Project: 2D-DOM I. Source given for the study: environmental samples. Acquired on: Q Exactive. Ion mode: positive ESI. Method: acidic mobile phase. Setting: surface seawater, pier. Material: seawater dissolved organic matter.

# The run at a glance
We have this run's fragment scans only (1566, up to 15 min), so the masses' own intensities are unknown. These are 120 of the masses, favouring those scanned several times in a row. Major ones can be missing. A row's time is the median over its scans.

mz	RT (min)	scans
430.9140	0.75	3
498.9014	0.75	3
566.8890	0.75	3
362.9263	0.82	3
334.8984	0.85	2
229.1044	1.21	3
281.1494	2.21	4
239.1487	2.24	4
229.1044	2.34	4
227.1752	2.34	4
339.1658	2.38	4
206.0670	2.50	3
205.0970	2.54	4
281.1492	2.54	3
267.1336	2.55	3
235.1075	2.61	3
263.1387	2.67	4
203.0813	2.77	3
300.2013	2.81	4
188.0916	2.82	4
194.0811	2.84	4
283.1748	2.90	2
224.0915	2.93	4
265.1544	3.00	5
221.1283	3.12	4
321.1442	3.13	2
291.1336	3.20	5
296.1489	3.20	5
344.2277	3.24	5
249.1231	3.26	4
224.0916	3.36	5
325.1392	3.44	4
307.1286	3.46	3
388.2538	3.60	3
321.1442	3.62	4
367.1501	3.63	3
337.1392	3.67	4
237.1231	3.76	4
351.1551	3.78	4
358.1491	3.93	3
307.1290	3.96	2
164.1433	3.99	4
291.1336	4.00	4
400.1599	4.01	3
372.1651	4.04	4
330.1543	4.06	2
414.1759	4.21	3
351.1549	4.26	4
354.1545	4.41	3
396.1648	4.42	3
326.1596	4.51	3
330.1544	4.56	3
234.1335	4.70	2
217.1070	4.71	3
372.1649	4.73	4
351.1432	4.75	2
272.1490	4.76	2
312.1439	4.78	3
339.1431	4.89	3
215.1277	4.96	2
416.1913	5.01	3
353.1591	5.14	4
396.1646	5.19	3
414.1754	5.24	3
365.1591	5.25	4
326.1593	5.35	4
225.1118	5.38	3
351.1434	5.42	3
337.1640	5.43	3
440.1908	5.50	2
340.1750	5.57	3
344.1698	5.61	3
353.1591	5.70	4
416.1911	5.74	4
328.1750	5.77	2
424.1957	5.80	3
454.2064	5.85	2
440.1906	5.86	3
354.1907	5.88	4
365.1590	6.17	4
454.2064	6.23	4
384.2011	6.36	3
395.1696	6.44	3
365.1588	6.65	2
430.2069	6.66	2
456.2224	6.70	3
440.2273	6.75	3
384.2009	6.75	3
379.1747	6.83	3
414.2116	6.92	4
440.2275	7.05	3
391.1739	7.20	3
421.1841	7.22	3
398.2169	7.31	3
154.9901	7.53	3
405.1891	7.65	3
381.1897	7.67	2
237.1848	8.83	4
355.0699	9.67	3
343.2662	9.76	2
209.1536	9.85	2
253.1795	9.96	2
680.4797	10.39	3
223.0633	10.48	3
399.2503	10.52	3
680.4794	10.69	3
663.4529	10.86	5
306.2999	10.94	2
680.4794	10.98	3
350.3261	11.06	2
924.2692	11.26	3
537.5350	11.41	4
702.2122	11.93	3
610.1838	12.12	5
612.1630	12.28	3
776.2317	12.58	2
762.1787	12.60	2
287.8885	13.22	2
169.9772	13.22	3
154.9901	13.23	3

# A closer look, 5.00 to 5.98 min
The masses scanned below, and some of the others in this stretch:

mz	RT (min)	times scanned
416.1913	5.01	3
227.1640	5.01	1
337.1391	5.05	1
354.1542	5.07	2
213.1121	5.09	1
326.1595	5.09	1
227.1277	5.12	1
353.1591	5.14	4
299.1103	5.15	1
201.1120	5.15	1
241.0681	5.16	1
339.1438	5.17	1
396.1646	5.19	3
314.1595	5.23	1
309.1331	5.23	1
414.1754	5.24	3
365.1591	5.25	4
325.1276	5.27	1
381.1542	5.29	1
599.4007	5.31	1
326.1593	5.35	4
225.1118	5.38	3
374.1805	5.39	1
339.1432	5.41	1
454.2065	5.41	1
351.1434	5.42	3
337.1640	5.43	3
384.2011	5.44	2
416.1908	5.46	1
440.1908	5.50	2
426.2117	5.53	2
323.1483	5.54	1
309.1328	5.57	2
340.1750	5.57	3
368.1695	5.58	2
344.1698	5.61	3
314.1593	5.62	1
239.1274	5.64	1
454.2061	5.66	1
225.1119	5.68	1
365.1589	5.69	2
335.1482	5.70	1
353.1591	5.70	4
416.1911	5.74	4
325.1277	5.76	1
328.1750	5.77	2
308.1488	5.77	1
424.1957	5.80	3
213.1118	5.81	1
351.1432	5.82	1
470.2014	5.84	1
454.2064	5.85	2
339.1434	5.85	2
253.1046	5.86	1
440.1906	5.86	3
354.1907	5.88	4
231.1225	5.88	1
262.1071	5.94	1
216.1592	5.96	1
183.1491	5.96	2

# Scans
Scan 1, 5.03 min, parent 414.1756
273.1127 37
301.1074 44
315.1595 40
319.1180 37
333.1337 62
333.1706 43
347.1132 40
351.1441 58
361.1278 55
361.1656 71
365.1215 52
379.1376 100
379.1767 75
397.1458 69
Ion C19H28NO9+, likely [M+NH4]+ of C19H24O9; structure open.
Peaks:
- 273.1127 = C16H17O4+
- 301.1074 = C17H17O5+
- 319.1180 = C17H19O6+
- 333.1337 = C18H21O6+
- 347.1132 = C18H19O7+
- 351.1441 = C18H23O7+ (CH5NO2 lost)
- 361.1278 = C19H21O7+ (2 H2O + NH3 lost)
- 379.1376 = C19H23O8+ (H2O + NH3 lost)

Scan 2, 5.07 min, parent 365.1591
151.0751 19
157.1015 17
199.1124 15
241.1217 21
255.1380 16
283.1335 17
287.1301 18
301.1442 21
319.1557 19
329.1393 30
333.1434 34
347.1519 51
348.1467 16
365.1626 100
Mass differences fit 2 H2O to 329.1393, CH2O2 + H2O to 301.1442. Low-mass fragments fit 157.1015 C12H13+.

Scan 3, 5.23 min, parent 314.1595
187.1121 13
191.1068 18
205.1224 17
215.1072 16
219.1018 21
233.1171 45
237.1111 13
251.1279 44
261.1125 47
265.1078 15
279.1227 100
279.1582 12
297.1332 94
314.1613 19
Level 3: related to the [M+NH4]+ ion of Ambrosic acid, C=C(C(=O)O)C1CC2(C)C(=O)CCC23OC1CC3C, with +O2 (+31.9898 Da). Likely C15H20O6, observed as [M+NH4]+. Treat the relationship as a lead only.
Peaks:
- 187.1121 = C13H15O+
- 191.1068 = C12H15O2+
- 205.1224 = C13H17O2+
- 215.1072 = C14H15O2+
- 219.1018 = C13H15O3+
- 233.1171 = C14H17O3+
- 251.1279 = C14H19O4+ (CH5NO2 lost)
- 261.1125 = C15H17O4+ (2 H2O + NH3 lost)
- 279.1227 = C15H19O5+ (H2O + NH3 lost)
- 297.1332 = C15H21O6+ (NH3 lost)
- 314.1613 = C15H24NO6+ (precursor)

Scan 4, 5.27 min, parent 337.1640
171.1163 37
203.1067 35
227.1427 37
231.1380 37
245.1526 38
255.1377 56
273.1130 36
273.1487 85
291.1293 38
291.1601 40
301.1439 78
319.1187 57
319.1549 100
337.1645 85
Ion C18H25O6+, likely [M+H]+ of C18H24O6; structure open.
Peaks:
- 171.1163 = C13H15+
- 203.1067 = C13H15O2+
- 227.1427 = C16H19O+
- 231.1380 = C15H19O2+
- 255.1377 = C17H19O2+
- 273.1130 = C16H17O4+
- 273.1487 = C17H21O3+ (CH2O2 + H2O lost)
- 291.1601 = C17H23O4+ (CH2O2 lost)
- 301.1439 = C18H21O4+ (2 H2O lost)
- 319.1549 = C18H23O5+ (H2O lost)
- 337.1645 = C18H25O6+ (precursor)

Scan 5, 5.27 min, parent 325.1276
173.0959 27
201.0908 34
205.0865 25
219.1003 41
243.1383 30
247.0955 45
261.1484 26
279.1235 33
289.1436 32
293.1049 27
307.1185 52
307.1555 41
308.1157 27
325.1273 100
Ion formula C16H21O7+; adduct and structure open.
Peaks:
- 173.0959 = C12H13O+
- 201.0908 = C13H13O2+
- 205.0865 = C12H13O3+
- 279.1235 = C15H19O5+ (CH2O2 lost)
- 307.1185 = C16H19O6+ (H2O lost)
- 325.1273 = C16H21O7+ (precursor)

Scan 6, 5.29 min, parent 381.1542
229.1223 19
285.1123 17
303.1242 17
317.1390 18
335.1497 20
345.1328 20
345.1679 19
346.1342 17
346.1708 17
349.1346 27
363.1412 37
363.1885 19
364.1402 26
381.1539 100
Best ion formula, uncertain: C19H25O8+.
Peaks:
- 229.1223 = C15H17O2+
- 285.1123 = C17H17O4+
- 303.1242 = C17H19O5+ (C2H6O3 lost)
- 317.1390 = C18H21O5+ (CH2O2 + H2O lost)
- 335.1497 = C18H23O6+ (CH2O2 lost)
- 345.1328 = C19H21O6+ (2 H2O lost)
- 381.1539 = C19H25O8+ (precursor)

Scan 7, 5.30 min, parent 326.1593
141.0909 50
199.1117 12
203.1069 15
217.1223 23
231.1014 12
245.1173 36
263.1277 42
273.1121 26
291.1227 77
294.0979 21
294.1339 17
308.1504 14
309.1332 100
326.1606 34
Ion formula C16H24NO6+; adduct and structure open.
Peaks:
- 141.0909 = C8H13O2+
- 199.1117 = C14H15O+
- 203.1069 = C13H15O2+
- 217.1223 = C14H17O2+
- 231.1014 = C14H15O3+
- 245.1173 = C15H17O3+
- 263.1277 = C15H19O4+ (CH5NO2 lost)
- 273.1121 = C16H17O4+ (2 H2O + NH3 lost)
- 291.1227 = C16H19O5+ (H2O + NH3 lost)
- 294.1339 = C15H20NO5+ (CH4O lost)
- 308.1504 = C16H22NO5+ (H2O lost)
- 309.1332 = C16H21O6+ (NH3 lost)
- 326.1606 = C16H24NO6+ (precursor)

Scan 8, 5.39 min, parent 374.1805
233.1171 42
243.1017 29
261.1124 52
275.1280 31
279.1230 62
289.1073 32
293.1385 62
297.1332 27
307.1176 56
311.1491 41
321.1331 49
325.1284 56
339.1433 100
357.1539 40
Ion C17H28NO8+, likely [M+NH4]+ of C17H24O8; structure open.
Peaks:
- 233.1171 = C14H17O3+
- 243.1017 = C15H15O3+
- 261.1124 = C15H17O4+
- 275.1280 = C16H19O4+
- 279.1230 = C15H19O5+
- 289.1073 = C16H17O5+
- 293.1385 = C16H21O5+
- 297.1332 = C15H21O6+ (C2H7NO2 lost)
- 307.1176 = C16H19O6+
- 311.1491 = C16H23O6+ (CH5NO2 lost)
- 321.1331 = C17H21O6+ (2 H2O + NH3 lost)
- 325.1284 = C16H21O7+
- 339.1433 = C17H23O7+ (H2O + NH3 lost)
- 357.1539 = C17H25O8+ (NH3 lost)

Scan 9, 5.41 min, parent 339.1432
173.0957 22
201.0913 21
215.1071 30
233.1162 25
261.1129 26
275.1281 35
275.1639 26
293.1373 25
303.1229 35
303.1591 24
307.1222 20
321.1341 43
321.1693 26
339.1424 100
Comes out with scan 8, and the two masses fit one molecule, C17H24O8, as [M+NH4]+ there and [M+H-H2O]+ here. That would make the ion C17H23O7+.
Peaks:
- 173.0957 = C12H13O+
- 201.0913 = C13H13O2+
- 215.1071 = C14H15O2+
- 261.1129 = C15H17O4+ (C2H6O3 lost)
- 275.1281 = C16H19O4+ (CH2O2 + H2O lost)
- 303.1229 = C17H19O5+ (2 H2O lost)
- 321.1341 = C17H21O6+ (H2O lost)
- 339.1424 = C17H23O7+ (precursor)

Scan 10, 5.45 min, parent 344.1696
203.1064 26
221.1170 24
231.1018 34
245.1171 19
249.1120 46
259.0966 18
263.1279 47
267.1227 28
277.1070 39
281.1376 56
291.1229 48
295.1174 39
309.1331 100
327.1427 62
Ion C16H26NO7+, likely [M+NH4]+ of C16H22O7; structure open.
Peaks:
- 203.1064 = C13H15O2+
- 221.1170 = C13H17O3+
- 231.1018 = C14H15O3+
- 245.1171 = C15H17O3+
- 249.1120 = C14H17O4+
- 259.0966 = C15H15O4+
- 263.1279 = C15H19O4+
- 267.1227 = C14H19O5+ (C2H7NO2 lost)
- 277.1070 = C15H17O5+
- 281.1376 = C15H21O5+ (CH5NO2 lost)
- 291.1229 = C16H19O5+ (2 H2O + NH3 lost)
- 295.1174 = C15H19O6+
- 309.1331 = C16H21O6+ (H2O + NH3 lost)

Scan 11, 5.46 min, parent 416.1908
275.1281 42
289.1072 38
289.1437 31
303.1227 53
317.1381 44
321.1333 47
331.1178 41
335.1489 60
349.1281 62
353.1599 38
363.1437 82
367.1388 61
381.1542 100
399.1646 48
Ion C19H30NO9+, likely [M+NH4]+ of C19H26O9; structure open.
Peaks:
- 275.1281 = C16H19O4+
- 289.1072 = C16H17O5+
- 289.1437 = C17H21O4+
- 303.1227 = C17H19O5+
- 317.1381 = C18H21O5+
- 321.1333 = C17H21O6+
- 331.1178 = C18H19O6+
- 335.1489 = C18H23O6+
- 349.1281 = C18H21O7+
- 353.1599 = C18H25O7+ (CH5NO2 lost)
- 363.1437 = C19H23O7+ (2 H2O + NH3 lost)
- 367.1388 = C18H23O8+
- 381.1542 = C19H25O8+ (H2O + NH3 lost)
- 399.1646 = C19H27O9+ (NH3 lost)

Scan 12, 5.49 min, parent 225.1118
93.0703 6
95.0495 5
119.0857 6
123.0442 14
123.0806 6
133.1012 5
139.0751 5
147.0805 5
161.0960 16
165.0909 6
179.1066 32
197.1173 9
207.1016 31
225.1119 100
Ion C12H17O4+, likely [M+H]+ of C12H16O4; structure open.
Peaks:
- 93.0703 = C7H9+
- 95.0495 = C6H7O+
- 119.0857 = C9H11+
- 123.0442 = C7H7O2+
- 123.0806 = C8H11O+
- 133.1012 = C10H13+ (C2H4O4 lost)
- 139.0751 = C8H11O2+ (C4H6O2 lost)
- 147.0805 = C10H11O+ (C2H6O3 lost)
- 161.0960 = C11H13O+ (CH2O2 + H2O lost)
- 165.0909 = C10H13O2+ (C2H4O2 lost)
- 179.1066 = C11H15O2+ (CH2O2 lost)
- 197.1173 = C11H17O3+ (CO lost)
- 207.1016 = C12H15O3+ (H2O lost)
- 225.1119 = C12H17O4+ (precursor)

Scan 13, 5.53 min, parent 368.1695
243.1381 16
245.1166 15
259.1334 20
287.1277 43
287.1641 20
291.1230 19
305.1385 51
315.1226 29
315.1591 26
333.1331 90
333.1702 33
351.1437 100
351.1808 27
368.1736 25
Ion C18H26NO7+, likely [M+NH4]+ of C18H22O7; structure open.
Peaks:
- 243.1381 = C16H19O2+
- 245.1166 = C15H17O3+
- 259.1334 = C16H19O3+
- 287.1277 = C17H19O4+
- 291.1230 = C16H19O5+ (C2H7NO2 lost)
- 305.1385 = C17H21O5+ (CH5NO2 lost)
- 315.1226 = C18H19O5+ (2 H2O + NH3 lost)
- 333.1331 = C18H21O6+ (H2O + NH3 lost)
- 351.1437 = C18H23O7+ (NH3 lost)
- 368.1736 = C18H26NO7+ (precursor)

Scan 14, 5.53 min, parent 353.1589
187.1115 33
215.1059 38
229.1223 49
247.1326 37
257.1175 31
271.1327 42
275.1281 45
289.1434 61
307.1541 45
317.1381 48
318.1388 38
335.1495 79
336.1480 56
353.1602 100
Ion C18H25O7+, likely [M+H]+ of C18H24O7; structure open.
Peaks:
- 187.1115 = C13H15O+
- 229.1223 = C15H17O2+
- 247.1326 = C15H19O3+
- 257.1175 = C16H17O3+
- 271.1327 = C17H19O3+
- 275.1281 = C16H19O4+ (C2H6O3 lost)
- 289.1434 = C17H21O4+ (CH2O2 + H2O lost)
- 307.1541 = C17H23O5+ (CH2O2 lost)
- 317.1381 = C18H21O5+ (2 H2O lost)
- 335.1495 = C18H23O6+ (H2O lost)
- 353.1602 = C18H25O7+ (precursor)

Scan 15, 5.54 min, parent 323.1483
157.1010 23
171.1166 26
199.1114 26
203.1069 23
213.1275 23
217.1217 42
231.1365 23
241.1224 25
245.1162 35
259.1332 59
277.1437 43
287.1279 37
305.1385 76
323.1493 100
Ion formula C17H23O6+; adduct and structure open.
Peaks:
- 157.1010 = C12H13+
- 171.1166 = C13H15+
- 199.1114 = C14H15O+
- 203.1069 = C13H15O2+
- 213.1275 = C15H17O+
- 217.1217 = C14H17O2+
- 241.1224 = C16H17O2+
- 259.1332 = C16H19O3+ (CH2O2 + H2O lost)
- 277.1437 = C16H21O4+ (CH2O2 lost)
- 287.1279 = C17H19O4+ (2 H2O lost)
- 305.1385 = C17H21O5+ (H2O lost)
- 323.1493 = C17H23O6+ (precursor)

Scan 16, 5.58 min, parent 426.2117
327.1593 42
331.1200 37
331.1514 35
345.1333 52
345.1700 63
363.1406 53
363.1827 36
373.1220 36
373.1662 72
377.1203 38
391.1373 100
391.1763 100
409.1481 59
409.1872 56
Ion C21H32NO8+, likely [M+NH4]+ of C21H28O8; structure open.
Peaks:
- 327.1593 = C20H23O4+
- 345.1333 = C19H21O6+
- 345.1700 = C20H25O5+
- 373.1662 = C21H25O6+ (2 H2O + NH3 lost)
- 391.1763 = C21H27O7+ (H2O + NH3 lost)
- 409.1872 = C21H29O8+ (NH3 lost)

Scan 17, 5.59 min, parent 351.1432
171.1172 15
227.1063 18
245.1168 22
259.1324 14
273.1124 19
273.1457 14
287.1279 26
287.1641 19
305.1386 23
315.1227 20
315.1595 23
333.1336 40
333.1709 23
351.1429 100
Ion formula C18H23O7+; adduct and structure open.
Peaks:
- 171.1172 = C13H15+
- 227.1063 = C15H15O2+
- 245.1168 = C15H17O3+
- 259.1324 = C16H19O3+ (C2H4O4 lost)
- 273.1124 = C16H17O4+ (C2H6O3 lost)
- 287.1279 = C17H19O4+ (CH2O2 + H2O lost)
- 305.1386 = C17H21O5+ (CH2O2 lost)
- 315.1227 = C18H19O5+ (2 H2O lost)
- 333.1336 = C18H21O6+ (H2O lost)
- 351.1429 = C18H23O7+ (precursor)

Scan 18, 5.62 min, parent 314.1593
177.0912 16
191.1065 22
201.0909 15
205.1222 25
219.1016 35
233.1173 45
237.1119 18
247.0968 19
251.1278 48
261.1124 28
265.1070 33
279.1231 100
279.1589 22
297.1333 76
Ion C15H24NO6+, likely [M+NH4]+ of C15H20O6; structure open.
Peaks:
- 177.0912 = C11H13O2+
- 191.1065 = C12H15O2+
- 201.0909 = C13H13O2+
- 205.1222 = C13H17O2+
- 219.1016 = C13H15O3+
- 233.1173 = C14H17O3+
- 237.1119 = C13H17O4+ (C2H7NO2 lost)
- 247.0968 = C14H15O4+
- 251.1278 = C14H19O4+ (CH5NO2 lost)
- 261.1124 = C15H17O4+ (2 H2O + NH3 lost)
- 265.1070 = C14H17O5+
- 279.1231 = C15H19O5+ (H2O + NH3 lost)
- 297.1333 = C15H21O6+ (NH3 lost)

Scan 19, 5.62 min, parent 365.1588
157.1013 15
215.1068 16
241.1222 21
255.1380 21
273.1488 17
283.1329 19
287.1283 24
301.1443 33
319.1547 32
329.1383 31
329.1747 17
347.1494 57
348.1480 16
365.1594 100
Ion formula C19H25O7+; adduct and structure open.
Peaks:
- 157.1013 = C12H13+
- 215.1068 = C14H15O2+
- 241.1222 = C16H17O2+
- 255.1380 = C17H19O2+
- 273.1488 = C17H21O3+ (C2H4O4 lost)
- 283.1329 = C18H19O3+
- 287.1283 = C17H19O4+ (C2H6O3 lost)
- 301.1443 = C18H21O4+ (CH2O2 + H2O lost)
- 319.1547 = C18H23O5+ (CH2O2 lost)
- 329.1383 = C19H21O5+ (2 H2O lost)
- 347.1494 = C19H23O6+ (H2O lost)
- 365.1594 = C19H25O7+ (precursor)

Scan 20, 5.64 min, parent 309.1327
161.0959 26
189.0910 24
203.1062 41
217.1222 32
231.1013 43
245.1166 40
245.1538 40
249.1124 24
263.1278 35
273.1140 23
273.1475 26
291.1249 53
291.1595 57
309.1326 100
Appears at about the same time as scan 10, and together they fit one molecule, C16H22O7, as [M+NH4]+ there and [M+H-H2O]+ here. The ion is then C16H21O6+.
Peaks:
- 161.0959 = C11H13O+
- 189.0910 = C12H13O2+
- 203.1062 = C13H15O2+
- 217.1222 = C14H17O2+ (C2H4O4 lost)
- 231.1013 = C14H15O3+ (C2H6O3 lost)
- 245.1166 = C15H17O3+ (CH2O2 + H2O lost)
- 249.1124 = C14H17O4+ (C2H4O2 lost)
- 263.1278 = C15H19O4+ (CH2O2 lost)
- 309.1326 = C16H21O6+ (precursor)

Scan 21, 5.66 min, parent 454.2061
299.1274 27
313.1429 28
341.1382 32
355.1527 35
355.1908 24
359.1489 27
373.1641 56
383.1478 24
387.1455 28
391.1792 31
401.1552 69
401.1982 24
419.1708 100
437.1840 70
Ion C22H32NO9+, likely [M+NH4]+ of C22H28O9; structure open.
Peaks:
- 313.1429 = C19H21O4+
- 341.1382 = C20H21O5+
- 359.1489 = C20H23O6+
- 373.1641 = C21H25O6+
- 383.1478 = C22H23O6+
- 387.1455 = C21H23O7+
- 419.1708 = C22H27O8+ (H2O + NH3 lost)

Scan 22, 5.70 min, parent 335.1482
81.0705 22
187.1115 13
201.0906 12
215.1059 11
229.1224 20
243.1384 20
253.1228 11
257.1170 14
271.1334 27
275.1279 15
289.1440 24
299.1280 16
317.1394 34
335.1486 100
Comes out with scan 14, and the two masses fit one molecule, C18H24O7, as [M+H]+ there and [M+H-H2O]+ here. That would make the ion C18H23O6+.
Peaks:
- 81.0705 = C6H9+
- 187.1115 = C13H15O+
- 201.0906 = C13H13O2+
- 229.1224 = C15H17O2+
- 243.1384 = C16H19O2+ (C2H4O4 lost)
- 253.1228 = C17H17O2+
- 257.1170 = C16H17O3+ (C2H6O3 lost)
- 271.1334 = C17H19O3+ (CH2O2 + H2O lost)
- 275.1279 = C16H19O4+ (C2H4O2 lost)
- 289.1440 = C17H21O4+ (CH2O2 lost)
- 299.1280 = C18H19O4+ (2 H2O lost)
- 317.1394 = C18H21O5+ (H2O lost)
- 335.1486 = C18H23O6+ (precursor)

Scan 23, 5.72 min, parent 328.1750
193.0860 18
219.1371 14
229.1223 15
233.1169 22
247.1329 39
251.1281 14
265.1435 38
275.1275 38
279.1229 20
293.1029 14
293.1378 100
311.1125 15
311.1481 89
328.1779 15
Ion C16H26NO6+, likely [M+NH4]+ of C16H22O6; structure open.
Peaks:
- 193.0860 = C11H13O3+
- 229.1223 = C15H17O2+
- 233.1169 = C14H17O3+
- 247.1329 = C15H19O3+
- 251.1281 = C14H19O4+ (C2H7NO2 lost)
- 265.1435 = C15H21O4+ (CH5NO2 lost)
- 275.1275 = C16H19O4+ (2 H2O + NH3 lost)
- 279.1229 = C15H19O5+
- 293.1378 = C16H21O5+ (H2O + NH3 lost)
- 311.1481 = C16H23O6+ (NH3 lost)
- 328.1779 = C16H26NO6+ (precursor)

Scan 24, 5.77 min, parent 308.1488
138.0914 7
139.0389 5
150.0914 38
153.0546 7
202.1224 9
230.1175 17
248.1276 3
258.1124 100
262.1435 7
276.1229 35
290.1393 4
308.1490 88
Ion C16H22NO5+, likely [M+H]+ of C16H21NO5; structure open.
Peaks:
- 138.0914 = C8H12NO+
- 139.0389 = C7H7O3+
- 150.0914 = C9H12NO+
- 153.0546 = C8H9O3+
- 202.1224 = C13H16NO+
- 230.1175 = C14H16NO2+ (C2H6O3 lost)
- 258.1124 = C15H16NO3+
- 262.1435 = C15H20NO3+ (CH2O2 lost)
- 276.1229 = C15H18NO4+ (CH4O lost)
- 290.1393 = C16H20NO4+ (H2O lost)
- 308.1490 = C16H22NO5+ (precursor)

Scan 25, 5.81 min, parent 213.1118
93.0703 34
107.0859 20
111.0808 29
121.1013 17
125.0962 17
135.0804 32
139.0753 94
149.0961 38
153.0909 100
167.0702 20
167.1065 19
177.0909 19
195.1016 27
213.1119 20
Ion C11H17O4+, likely [M+H]+ of C11H16O4; structure open. This scan alone may not settle the call.
Peaks:
- 93.0703 = C7H9+
- 107.0859 = C8H11+
- 111.0808 = C7H11O+
- 121.1013 = C9H13+ (C2H4O4 lost)
- 125.0962 = C8H13O+ (C3H4O3 lost)
- 135.0804 = C9H11O+ (C2H6O3 lost)
- 139.0753 = C8H11O2+ (C3H6O2 lost)
- 149.0961 = C10H13O+ (CH2O2 + H2O lost)
- 153.0909 = C9H13O2+ (C2H4O2 lost)
- 167.0702 = C9H11O3+ (C2H6O lost)
- 167.1065 = C10H15O2+ (CH2O2 lost)
- 177.0909 = C11H13O2+ (2 H2O lost)
- 195.1016 = C11H15O3+ (H2O lost)
- 213.1119 = C11H17O4+ (precursor)

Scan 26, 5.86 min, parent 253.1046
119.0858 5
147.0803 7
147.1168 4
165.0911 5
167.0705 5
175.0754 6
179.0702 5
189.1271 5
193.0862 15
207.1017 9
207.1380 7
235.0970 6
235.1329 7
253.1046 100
Ion C11H18NaO5+, likely [M+Na]+ of C11H18O5; structure open. This ion alone may not settle the call.
Peaks:
- 119.0858 = C9H11+
- 147.0803 = C10H11O+
- 165.0911 = C10H13O2+
- 167.0705 = C9H11O3+
- 175.0754 = C11H11O2+
- 179.0702 = C10H11O3+
- 193.0862 = C11H13O3+
- 253.1046 = C11H18NaO5+ (precursor)

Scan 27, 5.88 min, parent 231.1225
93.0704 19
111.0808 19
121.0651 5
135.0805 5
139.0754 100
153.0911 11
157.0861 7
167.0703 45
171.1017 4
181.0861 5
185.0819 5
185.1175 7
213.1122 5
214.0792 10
Comes out with scan 26, and the two masses fit one molecule, C11H18O5, as [M+Na]+ there and [M+H]+ here. The ion is then C11H19O5+.
Chance of each structure for C11H18O5 [M+H]+:
- dimethyl 4-oxononanedioate, COC(=O)CCCCC(=O)CCC(=O)OC 0.18
- other 0.82
Peaks:
- 93.0704 = C7H9+
- 111.0808 = C7H11O+
- 121.0651 = C8H9O+
- 135.0805 = C9H11O+
- 139.0754 = C8H11O2+ (C3H8O3 lost)
- 153.0911 = C9H13O2+ (C2H6O3 lost)
- 157.0861 = C8H13O3+ (C3H6O2 lost)
- 167.0703 = C9H11O3+
- 171.1017 = C9H15O3+ (C2H4O2 lost)
- 181.0861 = C10H13O3+
- 185.0819 = C9H13O4+ (C2H6O lost)
- 185.1175 = C10H17O3+ (CH2O2 lost)
- 213.1122 = C11H17O4+ (H2O lost)

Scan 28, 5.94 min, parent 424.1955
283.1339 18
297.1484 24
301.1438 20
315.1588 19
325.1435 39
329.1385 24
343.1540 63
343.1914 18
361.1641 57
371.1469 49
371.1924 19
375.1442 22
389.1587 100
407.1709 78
Ion C21H30NO8+, likely [M+NH4]+ of C21H26O8; structure open.
Peaks:
- 283.1339 = C18H19O3+
- 297.1484 = C19H21O3+
- 301.1438 = C18H21O4+
- 315.1588 = C19H23O4+
- 325.1435 = C20H21O4+
- 329.1385 = C19H21O5+
- 343.1540 = C20H23O5+
- 361.1641 = C20H25O6+ (CH5NO2 lost)
- 375.1442 = C20H23O7+
- 389.1587 = C21H25O7+ (H2O + NH3 lost)
- 407.1709 = C21H27O8+ (NH3 lost)

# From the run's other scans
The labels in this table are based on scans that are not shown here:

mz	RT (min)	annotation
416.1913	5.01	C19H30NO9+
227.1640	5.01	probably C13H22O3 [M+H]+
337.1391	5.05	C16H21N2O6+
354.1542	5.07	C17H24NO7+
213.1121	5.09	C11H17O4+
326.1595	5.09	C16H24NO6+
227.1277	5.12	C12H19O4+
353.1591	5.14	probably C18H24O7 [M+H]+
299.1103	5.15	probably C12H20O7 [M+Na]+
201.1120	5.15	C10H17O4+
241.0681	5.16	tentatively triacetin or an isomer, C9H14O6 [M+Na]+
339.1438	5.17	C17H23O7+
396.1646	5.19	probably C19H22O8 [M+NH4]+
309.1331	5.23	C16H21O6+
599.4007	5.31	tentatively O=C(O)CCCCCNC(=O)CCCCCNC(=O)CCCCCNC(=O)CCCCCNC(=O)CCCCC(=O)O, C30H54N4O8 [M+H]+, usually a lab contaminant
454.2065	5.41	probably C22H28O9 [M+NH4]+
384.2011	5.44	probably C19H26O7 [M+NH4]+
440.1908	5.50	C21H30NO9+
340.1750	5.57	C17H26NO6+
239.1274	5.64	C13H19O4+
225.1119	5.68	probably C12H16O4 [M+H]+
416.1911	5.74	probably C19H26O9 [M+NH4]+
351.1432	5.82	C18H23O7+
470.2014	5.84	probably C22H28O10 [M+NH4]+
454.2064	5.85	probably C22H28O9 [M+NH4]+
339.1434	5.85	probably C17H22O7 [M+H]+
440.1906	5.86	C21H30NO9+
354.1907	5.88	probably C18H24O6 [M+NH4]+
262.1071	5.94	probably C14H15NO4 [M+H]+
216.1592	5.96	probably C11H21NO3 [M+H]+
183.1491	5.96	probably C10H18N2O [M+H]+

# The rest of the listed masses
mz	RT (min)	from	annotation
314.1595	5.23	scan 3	probably C15H20O6 [M+NH4]+
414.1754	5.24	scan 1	probably C19H24O9 [M+NH4]+
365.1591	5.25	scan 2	unknown
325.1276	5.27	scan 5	C16H21O7+
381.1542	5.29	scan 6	tentatively C19H25O8+
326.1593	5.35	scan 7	C16H24NO6+
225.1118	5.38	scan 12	probably C12H16O4 [M+H]+
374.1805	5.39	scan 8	probably C17H24O8 [M+NH4]+
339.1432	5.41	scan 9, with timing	probably [M+H-H2O]+ of the molecule that gives 374.1805 (C17H24O8)
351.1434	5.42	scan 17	C18H23O7+
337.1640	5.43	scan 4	probably C18H24O6 [M+H]+
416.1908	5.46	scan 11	probably C19H26O9 [M+NH4]+
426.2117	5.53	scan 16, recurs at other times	probably C21H28O8 [M+NH4]+ (perhaps background, or a peak's tail)
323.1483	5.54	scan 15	C17H23O6+
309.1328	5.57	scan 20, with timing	probably [M+H-H2O]+ of the molecule that gives 344.1698 (C16H22O7)
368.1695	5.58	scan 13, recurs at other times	probably C18H22O7 [M+NH4]+ (perhaps background, or a peak's tail)
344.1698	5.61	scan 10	probably C16H22O7 [M+NH4]+
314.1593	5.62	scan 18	probably C15H20O6 [M+NH4]+
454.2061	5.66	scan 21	probably C22H28O9 [M+NH4]+
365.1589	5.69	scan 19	C19H25O7+
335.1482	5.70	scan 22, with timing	probably [M+H-H2O]+ of the molecule that gives 353.1591 (C18H24O7)
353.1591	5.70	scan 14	probably C18H24O7 [M+H]+
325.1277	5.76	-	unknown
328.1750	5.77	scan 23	probably C16H22O6 [M+NH4]+
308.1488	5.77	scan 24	probably C16H21NO5 [M+H]+
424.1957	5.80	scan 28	probably C21H26O8 [M+NH4]+
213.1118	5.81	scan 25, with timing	probably [M+H-H2O]+ of the molecule that gives 231.1225 (C11H18O5)
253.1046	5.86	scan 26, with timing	probably [M+Na]+ of the molecule that gives 231.1225 (C11H18O5)
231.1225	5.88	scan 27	probably C11H18O5 [M+H]+

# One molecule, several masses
- At 5.39 min, 2 masses probably come from one molecule, C17H24O8: 374.1805 [M+NH4]+ and 339.1432 [M+H-H2O]+.
- At 5.61 min, 2 masses probably come from one molecule, C16H22O7: 344.1698 [M+NH4]+ and 309.1328 [M+H-H2O]+.
- At 5.70 min, 2 masses probably come from one molecule, C18H24O7: 353.1591 [M+H]+ and 335.1482 [M+H-H2O]+.
- At 5.88 min, 3 masses probably come from one molecule, C11H18O5: 231.1225 [M+H]+, 253.1046 [M+Na]+ and 213.1118 [M+H-H2O]+.